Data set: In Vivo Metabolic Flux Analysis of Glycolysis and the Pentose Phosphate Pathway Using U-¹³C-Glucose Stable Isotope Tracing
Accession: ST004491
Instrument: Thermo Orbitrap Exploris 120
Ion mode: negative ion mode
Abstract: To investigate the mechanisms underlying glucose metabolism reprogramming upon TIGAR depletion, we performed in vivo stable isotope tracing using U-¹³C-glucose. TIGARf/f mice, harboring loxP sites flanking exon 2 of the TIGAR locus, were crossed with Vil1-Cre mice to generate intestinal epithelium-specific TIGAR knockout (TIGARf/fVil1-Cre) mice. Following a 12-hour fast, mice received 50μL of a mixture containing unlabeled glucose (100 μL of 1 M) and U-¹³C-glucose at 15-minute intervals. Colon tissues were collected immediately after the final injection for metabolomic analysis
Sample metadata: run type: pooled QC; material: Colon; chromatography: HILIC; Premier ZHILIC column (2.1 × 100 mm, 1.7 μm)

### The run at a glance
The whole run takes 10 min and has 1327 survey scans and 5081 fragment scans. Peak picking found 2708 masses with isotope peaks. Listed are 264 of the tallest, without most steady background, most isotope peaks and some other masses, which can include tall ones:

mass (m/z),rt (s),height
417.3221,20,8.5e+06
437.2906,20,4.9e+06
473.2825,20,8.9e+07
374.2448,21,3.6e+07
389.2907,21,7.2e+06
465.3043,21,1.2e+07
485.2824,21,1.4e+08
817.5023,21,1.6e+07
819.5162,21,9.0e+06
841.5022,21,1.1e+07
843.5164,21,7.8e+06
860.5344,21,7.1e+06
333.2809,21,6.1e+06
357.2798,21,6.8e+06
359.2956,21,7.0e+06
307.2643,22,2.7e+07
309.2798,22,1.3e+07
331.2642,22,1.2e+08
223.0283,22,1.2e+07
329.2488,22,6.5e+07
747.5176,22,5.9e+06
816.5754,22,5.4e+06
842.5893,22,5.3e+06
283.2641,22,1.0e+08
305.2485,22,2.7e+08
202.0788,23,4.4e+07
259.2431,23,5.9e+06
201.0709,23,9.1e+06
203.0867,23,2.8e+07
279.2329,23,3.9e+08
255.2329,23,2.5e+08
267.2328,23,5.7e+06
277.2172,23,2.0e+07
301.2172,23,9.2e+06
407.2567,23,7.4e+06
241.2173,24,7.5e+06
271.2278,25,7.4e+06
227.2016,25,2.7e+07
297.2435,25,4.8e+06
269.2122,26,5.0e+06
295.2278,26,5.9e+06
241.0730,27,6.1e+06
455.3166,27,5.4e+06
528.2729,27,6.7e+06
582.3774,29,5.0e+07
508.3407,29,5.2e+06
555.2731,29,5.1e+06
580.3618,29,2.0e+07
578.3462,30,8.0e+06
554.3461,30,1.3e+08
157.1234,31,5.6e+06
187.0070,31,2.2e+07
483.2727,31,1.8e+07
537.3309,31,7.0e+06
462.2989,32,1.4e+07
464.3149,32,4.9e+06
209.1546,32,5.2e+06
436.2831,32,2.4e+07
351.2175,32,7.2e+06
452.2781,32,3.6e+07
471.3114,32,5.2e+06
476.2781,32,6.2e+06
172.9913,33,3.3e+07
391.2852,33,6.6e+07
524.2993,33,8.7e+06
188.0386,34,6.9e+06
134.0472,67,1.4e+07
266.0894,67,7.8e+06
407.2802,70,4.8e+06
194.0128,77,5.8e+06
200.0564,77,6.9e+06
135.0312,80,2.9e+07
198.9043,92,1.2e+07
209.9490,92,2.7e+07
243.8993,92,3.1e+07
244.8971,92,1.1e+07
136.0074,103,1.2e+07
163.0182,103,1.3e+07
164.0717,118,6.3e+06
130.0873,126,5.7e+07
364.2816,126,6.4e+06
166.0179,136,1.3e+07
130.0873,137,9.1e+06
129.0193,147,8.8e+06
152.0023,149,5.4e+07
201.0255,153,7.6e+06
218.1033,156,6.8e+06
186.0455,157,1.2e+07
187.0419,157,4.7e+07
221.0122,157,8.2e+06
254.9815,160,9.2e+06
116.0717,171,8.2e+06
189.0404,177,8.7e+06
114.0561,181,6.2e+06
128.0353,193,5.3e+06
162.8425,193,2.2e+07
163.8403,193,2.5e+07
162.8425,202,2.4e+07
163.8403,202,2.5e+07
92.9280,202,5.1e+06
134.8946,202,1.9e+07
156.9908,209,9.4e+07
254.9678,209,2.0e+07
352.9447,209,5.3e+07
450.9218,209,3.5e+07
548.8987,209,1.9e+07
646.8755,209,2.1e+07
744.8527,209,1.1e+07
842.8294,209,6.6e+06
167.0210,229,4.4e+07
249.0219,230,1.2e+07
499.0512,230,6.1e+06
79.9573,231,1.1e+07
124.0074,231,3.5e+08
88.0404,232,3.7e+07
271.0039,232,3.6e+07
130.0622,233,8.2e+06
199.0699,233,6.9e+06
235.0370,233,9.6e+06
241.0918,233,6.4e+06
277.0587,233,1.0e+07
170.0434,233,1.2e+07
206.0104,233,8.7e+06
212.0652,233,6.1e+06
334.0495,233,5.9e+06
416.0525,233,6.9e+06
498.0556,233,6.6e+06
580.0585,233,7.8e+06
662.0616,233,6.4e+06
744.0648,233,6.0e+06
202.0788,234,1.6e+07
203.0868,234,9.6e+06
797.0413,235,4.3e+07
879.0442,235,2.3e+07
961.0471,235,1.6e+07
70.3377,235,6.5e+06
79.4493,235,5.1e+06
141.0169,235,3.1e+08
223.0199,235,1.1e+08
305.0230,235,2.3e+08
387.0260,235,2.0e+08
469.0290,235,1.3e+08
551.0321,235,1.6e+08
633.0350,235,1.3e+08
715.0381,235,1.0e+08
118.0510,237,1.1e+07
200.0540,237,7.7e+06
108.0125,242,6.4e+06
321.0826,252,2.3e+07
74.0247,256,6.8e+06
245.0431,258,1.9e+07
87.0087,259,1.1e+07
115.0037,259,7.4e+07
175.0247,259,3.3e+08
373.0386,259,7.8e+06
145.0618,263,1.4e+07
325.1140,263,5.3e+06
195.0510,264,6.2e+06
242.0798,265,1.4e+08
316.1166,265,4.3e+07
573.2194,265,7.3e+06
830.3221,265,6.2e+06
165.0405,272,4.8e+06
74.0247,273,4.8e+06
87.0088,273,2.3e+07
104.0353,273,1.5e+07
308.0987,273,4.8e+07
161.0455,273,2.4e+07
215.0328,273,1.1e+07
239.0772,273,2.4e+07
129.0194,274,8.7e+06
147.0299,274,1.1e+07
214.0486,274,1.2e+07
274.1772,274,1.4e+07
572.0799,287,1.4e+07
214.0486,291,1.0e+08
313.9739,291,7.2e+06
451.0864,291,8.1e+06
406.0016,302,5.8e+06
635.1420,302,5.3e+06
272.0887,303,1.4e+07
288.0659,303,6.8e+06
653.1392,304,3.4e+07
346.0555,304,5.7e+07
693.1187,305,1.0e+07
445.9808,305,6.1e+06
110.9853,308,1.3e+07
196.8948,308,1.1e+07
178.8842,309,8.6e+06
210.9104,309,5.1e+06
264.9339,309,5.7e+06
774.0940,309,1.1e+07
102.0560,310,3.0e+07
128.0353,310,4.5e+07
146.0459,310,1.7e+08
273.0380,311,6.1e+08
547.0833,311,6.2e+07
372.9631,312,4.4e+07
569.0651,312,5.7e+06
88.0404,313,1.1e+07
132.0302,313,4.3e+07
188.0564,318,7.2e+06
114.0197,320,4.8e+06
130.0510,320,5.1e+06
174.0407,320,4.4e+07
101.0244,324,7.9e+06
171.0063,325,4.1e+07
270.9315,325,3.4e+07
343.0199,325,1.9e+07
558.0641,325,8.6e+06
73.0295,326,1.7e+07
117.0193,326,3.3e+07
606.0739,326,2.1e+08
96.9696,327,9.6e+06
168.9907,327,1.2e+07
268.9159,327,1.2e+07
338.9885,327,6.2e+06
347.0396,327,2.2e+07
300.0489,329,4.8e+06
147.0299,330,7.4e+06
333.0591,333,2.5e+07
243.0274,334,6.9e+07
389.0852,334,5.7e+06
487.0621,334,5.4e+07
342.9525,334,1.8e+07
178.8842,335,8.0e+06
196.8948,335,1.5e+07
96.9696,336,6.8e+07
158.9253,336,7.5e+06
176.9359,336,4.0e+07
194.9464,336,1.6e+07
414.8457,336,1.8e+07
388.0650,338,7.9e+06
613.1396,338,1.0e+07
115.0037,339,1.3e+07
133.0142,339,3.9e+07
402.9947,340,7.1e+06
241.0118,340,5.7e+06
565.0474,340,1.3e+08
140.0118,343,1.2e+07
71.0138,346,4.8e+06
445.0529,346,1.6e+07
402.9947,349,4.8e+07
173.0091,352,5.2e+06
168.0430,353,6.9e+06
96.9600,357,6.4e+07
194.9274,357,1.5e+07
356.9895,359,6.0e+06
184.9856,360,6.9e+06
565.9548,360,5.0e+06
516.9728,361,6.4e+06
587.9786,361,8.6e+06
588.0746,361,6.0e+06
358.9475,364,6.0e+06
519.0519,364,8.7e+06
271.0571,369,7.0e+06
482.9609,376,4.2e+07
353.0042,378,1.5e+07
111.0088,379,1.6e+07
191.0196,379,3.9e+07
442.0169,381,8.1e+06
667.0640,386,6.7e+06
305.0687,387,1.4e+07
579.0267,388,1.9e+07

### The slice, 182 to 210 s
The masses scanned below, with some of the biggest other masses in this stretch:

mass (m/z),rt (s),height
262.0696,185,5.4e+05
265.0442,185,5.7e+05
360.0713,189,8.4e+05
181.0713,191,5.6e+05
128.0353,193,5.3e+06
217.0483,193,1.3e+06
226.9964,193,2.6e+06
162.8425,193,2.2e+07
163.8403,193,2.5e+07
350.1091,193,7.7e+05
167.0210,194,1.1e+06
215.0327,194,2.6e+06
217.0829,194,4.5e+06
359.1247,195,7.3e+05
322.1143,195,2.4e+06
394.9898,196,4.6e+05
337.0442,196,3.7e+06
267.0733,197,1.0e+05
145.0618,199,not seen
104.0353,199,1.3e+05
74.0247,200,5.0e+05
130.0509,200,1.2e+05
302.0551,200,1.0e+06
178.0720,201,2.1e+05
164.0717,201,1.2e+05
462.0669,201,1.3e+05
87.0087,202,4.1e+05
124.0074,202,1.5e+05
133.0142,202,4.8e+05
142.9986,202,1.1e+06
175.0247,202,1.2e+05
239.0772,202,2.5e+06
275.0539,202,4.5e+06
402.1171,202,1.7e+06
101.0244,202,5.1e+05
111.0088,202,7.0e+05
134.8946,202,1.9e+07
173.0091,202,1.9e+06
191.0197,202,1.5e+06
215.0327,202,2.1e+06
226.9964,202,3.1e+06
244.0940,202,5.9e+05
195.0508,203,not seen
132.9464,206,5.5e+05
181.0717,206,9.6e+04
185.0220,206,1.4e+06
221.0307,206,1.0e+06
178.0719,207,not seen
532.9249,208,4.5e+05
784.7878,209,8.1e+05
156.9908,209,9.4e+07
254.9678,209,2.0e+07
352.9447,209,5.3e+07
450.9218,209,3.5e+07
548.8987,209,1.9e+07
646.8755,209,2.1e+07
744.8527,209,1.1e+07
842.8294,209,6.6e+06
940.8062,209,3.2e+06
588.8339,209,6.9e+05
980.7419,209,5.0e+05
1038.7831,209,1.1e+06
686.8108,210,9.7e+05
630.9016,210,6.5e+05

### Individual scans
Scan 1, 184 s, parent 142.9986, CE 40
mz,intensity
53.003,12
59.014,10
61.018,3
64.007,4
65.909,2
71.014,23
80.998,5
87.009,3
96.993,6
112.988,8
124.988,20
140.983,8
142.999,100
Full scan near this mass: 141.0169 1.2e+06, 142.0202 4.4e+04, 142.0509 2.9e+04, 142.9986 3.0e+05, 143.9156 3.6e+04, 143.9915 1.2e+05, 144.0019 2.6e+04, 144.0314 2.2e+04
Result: Composition C5H3O5-; not identified further.
Fragment ions: 53.003: C3HO-; 59.014: C2H3O2-; 71.014: C3H3O2-; 80.998: C4HO2-; 87.009: C3H3O3-; 96.993: C4HO3-; 112.988: C4HO4-; 142.999: C5H3O5- precursor

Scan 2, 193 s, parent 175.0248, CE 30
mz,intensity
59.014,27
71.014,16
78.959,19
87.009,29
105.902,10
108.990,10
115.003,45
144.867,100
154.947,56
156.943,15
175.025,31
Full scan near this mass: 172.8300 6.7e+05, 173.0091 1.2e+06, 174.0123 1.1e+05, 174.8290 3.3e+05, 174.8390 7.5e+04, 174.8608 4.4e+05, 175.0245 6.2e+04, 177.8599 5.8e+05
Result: Composition C6H7O6-; not identified further. The spectrum may be mixed.

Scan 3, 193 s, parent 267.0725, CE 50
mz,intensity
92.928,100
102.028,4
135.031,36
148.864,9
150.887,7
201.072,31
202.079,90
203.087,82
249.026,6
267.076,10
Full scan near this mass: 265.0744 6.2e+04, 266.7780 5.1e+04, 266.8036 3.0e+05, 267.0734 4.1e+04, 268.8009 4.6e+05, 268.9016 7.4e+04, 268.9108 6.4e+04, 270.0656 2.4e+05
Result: Precursor loses C5H8O4 to 135.031. Low-mass fragments fit 135.031 C5H3N4O-. The spectrum may be mixed.

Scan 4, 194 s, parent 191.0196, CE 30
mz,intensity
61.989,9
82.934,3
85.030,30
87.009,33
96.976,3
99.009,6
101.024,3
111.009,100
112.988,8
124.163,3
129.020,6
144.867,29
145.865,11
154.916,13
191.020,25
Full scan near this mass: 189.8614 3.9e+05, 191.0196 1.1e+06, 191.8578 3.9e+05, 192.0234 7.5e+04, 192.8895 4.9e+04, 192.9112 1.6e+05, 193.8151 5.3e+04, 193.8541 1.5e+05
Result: Composition C6H7O7-; not identified further.
Fragment ions: 85.030: C4H5O2-; 87.009: C3H3O3-; 99.009: C4H3O3-; 111.009: C5H3O3-; 112.988: C4HO4-; 129.020: C5H5O4-; 191.020: C6H7O7- precursor

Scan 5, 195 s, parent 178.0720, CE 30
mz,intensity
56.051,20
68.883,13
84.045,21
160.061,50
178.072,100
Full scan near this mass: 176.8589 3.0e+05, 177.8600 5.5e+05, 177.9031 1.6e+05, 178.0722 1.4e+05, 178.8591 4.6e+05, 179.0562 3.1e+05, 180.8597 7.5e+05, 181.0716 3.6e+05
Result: Composition C6H12NO5-; not identified further.
Fragment ions: 56.051: C3H6N-; 84.045: C4H6NO-; 160.061: C6H10NO4-; 178.072: C6H12NO5- precursor
Chance of each structure for C6H13NO5 [M-H]-: Tricine, O=C(O)CNC(CO)(CO)CO (0.29); 2-(2,3-dihydroxypropylamino)-3-hydroxypropanoic acid, O=C(O)C(CO)NCC(O)CO (0.03); something else (0.68)

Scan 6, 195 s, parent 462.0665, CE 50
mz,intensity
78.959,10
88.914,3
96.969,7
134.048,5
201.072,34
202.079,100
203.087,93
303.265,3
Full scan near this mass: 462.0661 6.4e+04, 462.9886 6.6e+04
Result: Likely copper adduct ion: CuC14H25NO12-.

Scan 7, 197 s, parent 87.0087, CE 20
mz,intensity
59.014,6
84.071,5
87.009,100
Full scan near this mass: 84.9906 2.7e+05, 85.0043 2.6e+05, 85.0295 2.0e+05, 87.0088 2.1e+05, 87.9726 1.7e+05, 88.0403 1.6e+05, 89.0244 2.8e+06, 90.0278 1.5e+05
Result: Composition C3H3O3-; not identified further. Possibly formed in the source.
Fragment ions: 59.014: C2H3O2-; 87.009: C3H3O3- precursor

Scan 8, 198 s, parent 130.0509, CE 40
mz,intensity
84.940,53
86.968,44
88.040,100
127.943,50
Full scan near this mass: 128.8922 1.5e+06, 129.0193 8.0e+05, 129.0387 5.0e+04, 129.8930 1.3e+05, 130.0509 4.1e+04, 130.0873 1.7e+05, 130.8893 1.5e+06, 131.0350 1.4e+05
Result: Composition C5H8NO3-; not identified further. The spectrum may be mixed.

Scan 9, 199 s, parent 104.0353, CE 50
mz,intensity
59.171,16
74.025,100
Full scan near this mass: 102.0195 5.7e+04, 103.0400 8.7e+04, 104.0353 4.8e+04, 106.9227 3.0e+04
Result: Likely formula C3H7NO3 ([M-H]-, ion C3H6NO3-). A better scan would help confirm this.
Fragment ions: 74.025: C2H4NO2-
Chance of each structure for C3H7NO3 [M-H]-: SERINE, NC(CO)C(=O)O (0.33); something else (0.67)

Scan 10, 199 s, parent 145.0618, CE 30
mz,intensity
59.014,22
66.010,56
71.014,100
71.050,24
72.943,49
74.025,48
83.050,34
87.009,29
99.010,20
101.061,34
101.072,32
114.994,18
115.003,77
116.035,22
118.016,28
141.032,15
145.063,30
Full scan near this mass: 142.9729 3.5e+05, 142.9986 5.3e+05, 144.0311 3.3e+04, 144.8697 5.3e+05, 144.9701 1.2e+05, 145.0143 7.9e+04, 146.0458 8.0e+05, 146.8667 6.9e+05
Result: Likely formula C5H10N2O3 ([M-H]-, ion C5H9N2O3-).

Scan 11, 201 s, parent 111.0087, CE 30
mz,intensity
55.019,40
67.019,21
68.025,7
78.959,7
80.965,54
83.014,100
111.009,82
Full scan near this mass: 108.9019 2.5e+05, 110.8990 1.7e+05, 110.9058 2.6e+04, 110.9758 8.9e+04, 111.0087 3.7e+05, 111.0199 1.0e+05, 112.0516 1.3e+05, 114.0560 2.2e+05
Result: Likely formula C5H4O3 ([M-H]-, ion C5H3O3-).
Fragment ions: 55.019: C3H3O-; 67.019: C4H3O-; 83.014: C4H3O2-; 111.009: C5H3O3- precursor
Chance of each structure for C5H4O3 [M-H]-: 2-hydroxyfuran-3-carbaldehyde, O=Cc1ccoc1O (0.07); 4-hydroxyfuran-2-carbaldehyde, O=Cc1cc(O)co1 (0.06); 3-hydroxyfuran-2-carbaldehyde, O=Cc1occc1O (0.06); 3-hydroxy-2H-pyran-2-one, O=c1occcc1O (0.06); 5-hydroxycyclopent-3-ene-1,2-dione, O=C1C=CC(O)C1=O (in silico) (0.03); something else (0.72)

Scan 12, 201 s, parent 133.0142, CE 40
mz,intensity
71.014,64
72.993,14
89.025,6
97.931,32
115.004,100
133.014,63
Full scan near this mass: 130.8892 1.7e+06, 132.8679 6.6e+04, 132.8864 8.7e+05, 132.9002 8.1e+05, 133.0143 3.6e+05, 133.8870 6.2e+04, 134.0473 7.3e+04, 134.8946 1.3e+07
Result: Composition C4H5O5-; not identified further.
Fragment ions: 71.014: C3H3O2-; 72.993: C2HO3-; 89.025: C3H5O3-; 115.004: C4H3O4-; 133.014: C4H5O5- precursor

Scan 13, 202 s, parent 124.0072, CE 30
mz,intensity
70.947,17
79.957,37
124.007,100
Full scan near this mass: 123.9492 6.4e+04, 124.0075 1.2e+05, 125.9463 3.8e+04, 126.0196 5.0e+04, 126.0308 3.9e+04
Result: Likely formula C2H7NO3S ([M-H]-, ion C2H6NO3S-). A better scan would help confirm this.
Chance of each structure for C2H7NO3S [M-H]-: Taurine, NCCS(=O)(=O)O (0.43); N-hydroxyethanesulfonimidic acid, CCS(=O)(O)=NO (0.05); dimethylsulfamic acid, CN(C)S(=O)(=O)O (0.04); 1-aminoethanesulfonic acid, CC(N)S(=O)(=O)O (0.03); something else (0.45)

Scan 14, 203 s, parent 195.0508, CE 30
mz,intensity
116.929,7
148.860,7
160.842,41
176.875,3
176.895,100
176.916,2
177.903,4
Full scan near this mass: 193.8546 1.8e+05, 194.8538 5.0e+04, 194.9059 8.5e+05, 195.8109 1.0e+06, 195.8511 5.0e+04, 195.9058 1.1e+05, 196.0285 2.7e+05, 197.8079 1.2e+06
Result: Tentative composition C6H11O7-.

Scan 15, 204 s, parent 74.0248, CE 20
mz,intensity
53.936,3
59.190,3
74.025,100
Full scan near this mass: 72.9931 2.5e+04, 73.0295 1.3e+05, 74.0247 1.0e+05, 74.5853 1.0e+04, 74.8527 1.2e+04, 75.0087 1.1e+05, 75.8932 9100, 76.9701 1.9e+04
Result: Tentative composition C2H4NO2-. A better scan would help confirm this.

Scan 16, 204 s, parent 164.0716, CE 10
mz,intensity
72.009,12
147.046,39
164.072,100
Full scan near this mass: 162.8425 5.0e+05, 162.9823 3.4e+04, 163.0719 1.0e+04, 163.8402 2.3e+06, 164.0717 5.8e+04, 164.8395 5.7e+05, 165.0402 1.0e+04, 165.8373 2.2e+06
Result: [M-H]- of C9H11NO2: Phenylalanine, NC(Cc1ccccc1)C(=O)O, or an isomer much like it.
Fragment ions: 72.009: C2H2NO2-; 147.046: C9H7O2-; 164.072: C9H10NO2- precursor
Chance of each structure for C9H11NO2 [M-H]-: Phenylalanine, NC(Cc1ccccc1)C(=O)O (0.48); something else (0.52)

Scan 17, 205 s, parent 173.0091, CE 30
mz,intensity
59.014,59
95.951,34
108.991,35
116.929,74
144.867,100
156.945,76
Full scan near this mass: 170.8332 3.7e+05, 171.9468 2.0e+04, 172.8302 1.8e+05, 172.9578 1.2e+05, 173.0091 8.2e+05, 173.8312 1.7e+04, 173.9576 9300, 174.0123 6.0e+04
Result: Tentative composition C6H5O6-. This ion alone may not settle the call. Much of the strong signal is not assigned to this ion.

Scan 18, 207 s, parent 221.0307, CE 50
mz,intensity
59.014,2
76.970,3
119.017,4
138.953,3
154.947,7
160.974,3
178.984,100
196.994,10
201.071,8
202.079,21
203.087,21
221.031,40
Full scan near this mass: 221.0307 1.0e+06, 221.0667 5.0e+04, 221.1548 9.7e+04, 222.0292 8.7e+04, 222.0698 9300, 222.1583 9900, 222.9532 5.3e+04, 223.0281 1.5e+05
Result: Likely formula C6H8O6 ([M+HCOO]-, ion C7H9O8-). This ion alone may not settle the call.
Fragment ions: 178.984: C4H3O8-; 221.031: C7H9O8- precursor

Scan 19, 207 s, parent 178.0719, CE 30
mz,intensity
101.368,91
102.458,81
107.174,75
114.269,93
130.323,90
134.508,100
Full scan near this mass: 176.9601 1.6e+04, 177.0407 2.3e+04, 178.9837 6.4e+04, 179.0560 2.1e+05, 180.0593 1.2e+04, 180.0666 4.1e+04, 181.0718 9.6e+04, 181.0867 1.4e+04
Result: Composition C6H12NO5-; not identified further. A better scan would help confirm this. Much of the strong signal is not assigned to this ion.

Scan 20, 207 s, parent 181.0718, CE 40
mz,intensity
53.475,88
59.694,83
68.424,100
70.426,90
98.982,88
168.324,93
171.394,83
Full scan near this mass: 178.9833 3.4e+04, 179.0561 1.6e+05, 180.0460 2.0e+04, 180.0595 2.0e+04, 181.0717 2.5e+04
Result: Composition C6H13O6-; not identified further. A better scan would help confirm this. Much of the strong signal is not assigned to this ion.

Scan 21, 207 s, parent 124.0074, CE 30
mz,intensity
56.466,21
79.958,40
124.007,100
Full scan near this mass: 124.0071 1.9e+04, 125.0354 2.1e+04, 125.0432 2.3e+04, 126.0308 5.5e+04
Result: Likely formula C2H7NO3S ([M-H]-, ion C2H6NO3S-). A better scan would help confirm this.
Chance of each structure for C2H7NO3S [M-H]-: Taurine, NCCS(=O)(=O)O (0.43); N-hydroxyethanesulfonimidic acid, CCS(=O)(O)=NO (0.05); dimethylsulfamic acid, CN(C)S(=O)(=O)O (0.04); 1-aminoethanesulfonic acid, CC(N)S(=O)(=O)O (0.03); something else (0.45)

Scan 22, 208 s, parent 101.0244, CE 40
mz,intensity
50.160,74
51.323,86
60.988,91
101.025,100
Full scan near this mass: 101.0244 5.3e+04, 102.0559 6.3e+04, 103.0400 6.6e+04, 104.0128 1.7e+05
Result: Composition C4H5O3-; not identified further. A better scan would help confirm this.

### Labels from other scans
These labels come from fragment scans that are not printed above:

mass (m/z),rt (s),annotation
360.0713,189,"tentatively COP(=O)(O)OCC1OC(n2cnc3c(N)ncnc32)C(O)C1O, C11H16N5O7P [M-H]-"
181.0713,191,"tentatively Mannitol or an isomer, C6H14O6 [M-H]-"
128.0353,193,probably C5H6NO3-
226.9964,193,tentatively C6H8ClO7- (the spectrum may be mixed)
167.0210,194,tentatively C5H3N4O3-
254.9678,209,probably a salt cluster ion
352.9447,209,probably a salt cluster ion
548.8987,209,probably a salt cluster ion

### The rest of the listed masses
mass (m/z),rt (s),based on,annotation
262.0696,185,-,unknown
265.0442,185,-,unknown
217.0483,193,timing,probably [M+Cl]- of the molecule that gives 181.0713 (tentatively Mannitol or an isomer)
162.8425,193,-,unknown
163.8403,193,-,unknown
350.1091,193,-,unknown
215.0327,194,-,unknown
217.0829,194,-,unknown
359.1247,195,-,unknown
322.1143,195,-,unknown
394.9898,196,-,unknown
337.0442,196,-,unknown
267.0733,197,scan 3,unknown
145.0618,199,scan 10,"probably C5H10N2O3 [M-H]- (not in the survey scan, so doubtful)"
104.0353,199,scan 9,probably C3H7NO3 [M-H]-
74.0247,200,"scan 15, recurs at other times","tentatively C2H4NO2- (perhaps background, or a peak's tail)"
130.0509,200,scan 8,probably C5H8NO3- (the spectrum may be mixed)
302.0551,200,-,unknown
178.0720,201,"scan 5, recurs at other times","C6H12NO5- (perhaps background, or a peak's tail)"
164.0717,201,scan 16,"Phenylalanine or an isomer, C9H11NO2 [M-H]-"
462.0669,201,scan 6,probably a copper adduct ion
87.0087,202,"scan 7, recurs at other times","probably C3H3O3- (perhaps background, or a peak's tail)"
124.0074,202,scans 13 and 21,probably C2H7NO3S [M-H]-
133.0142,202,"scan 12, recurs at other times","C4H5O5- (perhaps background, or a peak's tail)"
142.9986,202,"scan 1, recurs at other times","C5H3O5- (perhaps background, or a peak's tail)"
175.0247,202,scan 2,probably C6H7O6- (the spectrum may be mixed)
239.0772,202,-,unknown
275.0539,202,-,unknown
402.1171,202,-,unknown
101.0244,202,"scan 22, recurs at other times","probably C4H5O3- (perhaps background, or a peak's tail)"
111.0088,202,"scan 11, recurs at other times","probably C5H4O3 [M-H]- (perhaps background, or a peak's tail)"
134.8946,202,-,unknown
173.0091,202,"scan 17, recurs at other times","tentatively C6H5O6- (the spectrum may be mixed) (perhaps background, or a peak's tail)"
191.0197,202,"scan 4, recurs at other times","C6H7O7- (perhaps background, or a peak's tail)"
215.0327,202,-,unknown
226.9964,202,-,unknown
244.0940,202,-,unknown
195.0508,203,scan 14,"tentatively C6H11O7- (not in the survey scan, so doubtful)"
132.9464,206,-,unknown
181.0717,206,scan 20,probably C6H13O6- (the spectrum may be mixed)
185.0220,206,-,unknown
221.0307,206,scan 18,probably C6H8O6 [M+HCOO]-
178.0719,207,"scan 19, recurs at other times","probably C6H12NO5- (the spectrum may be mixed) (not in the survey scan, so doubtful) (perhaps background, or a peak's tail)"
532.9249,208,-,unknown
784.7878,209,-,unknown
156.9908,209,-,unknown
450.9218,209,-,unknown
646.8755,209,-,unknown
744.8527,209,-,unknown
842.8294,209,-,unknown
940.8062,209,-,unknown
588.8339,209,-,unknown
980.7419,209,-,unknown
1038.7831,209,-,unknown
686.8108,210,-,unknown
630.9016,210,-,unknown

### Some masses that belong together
- At 191 s, 2 masses probably come from one molecule, tentatively Mannitol or an isomer (C6H14O6): 181.0713 [M-H]- and 217.0483 [M+Cl]-.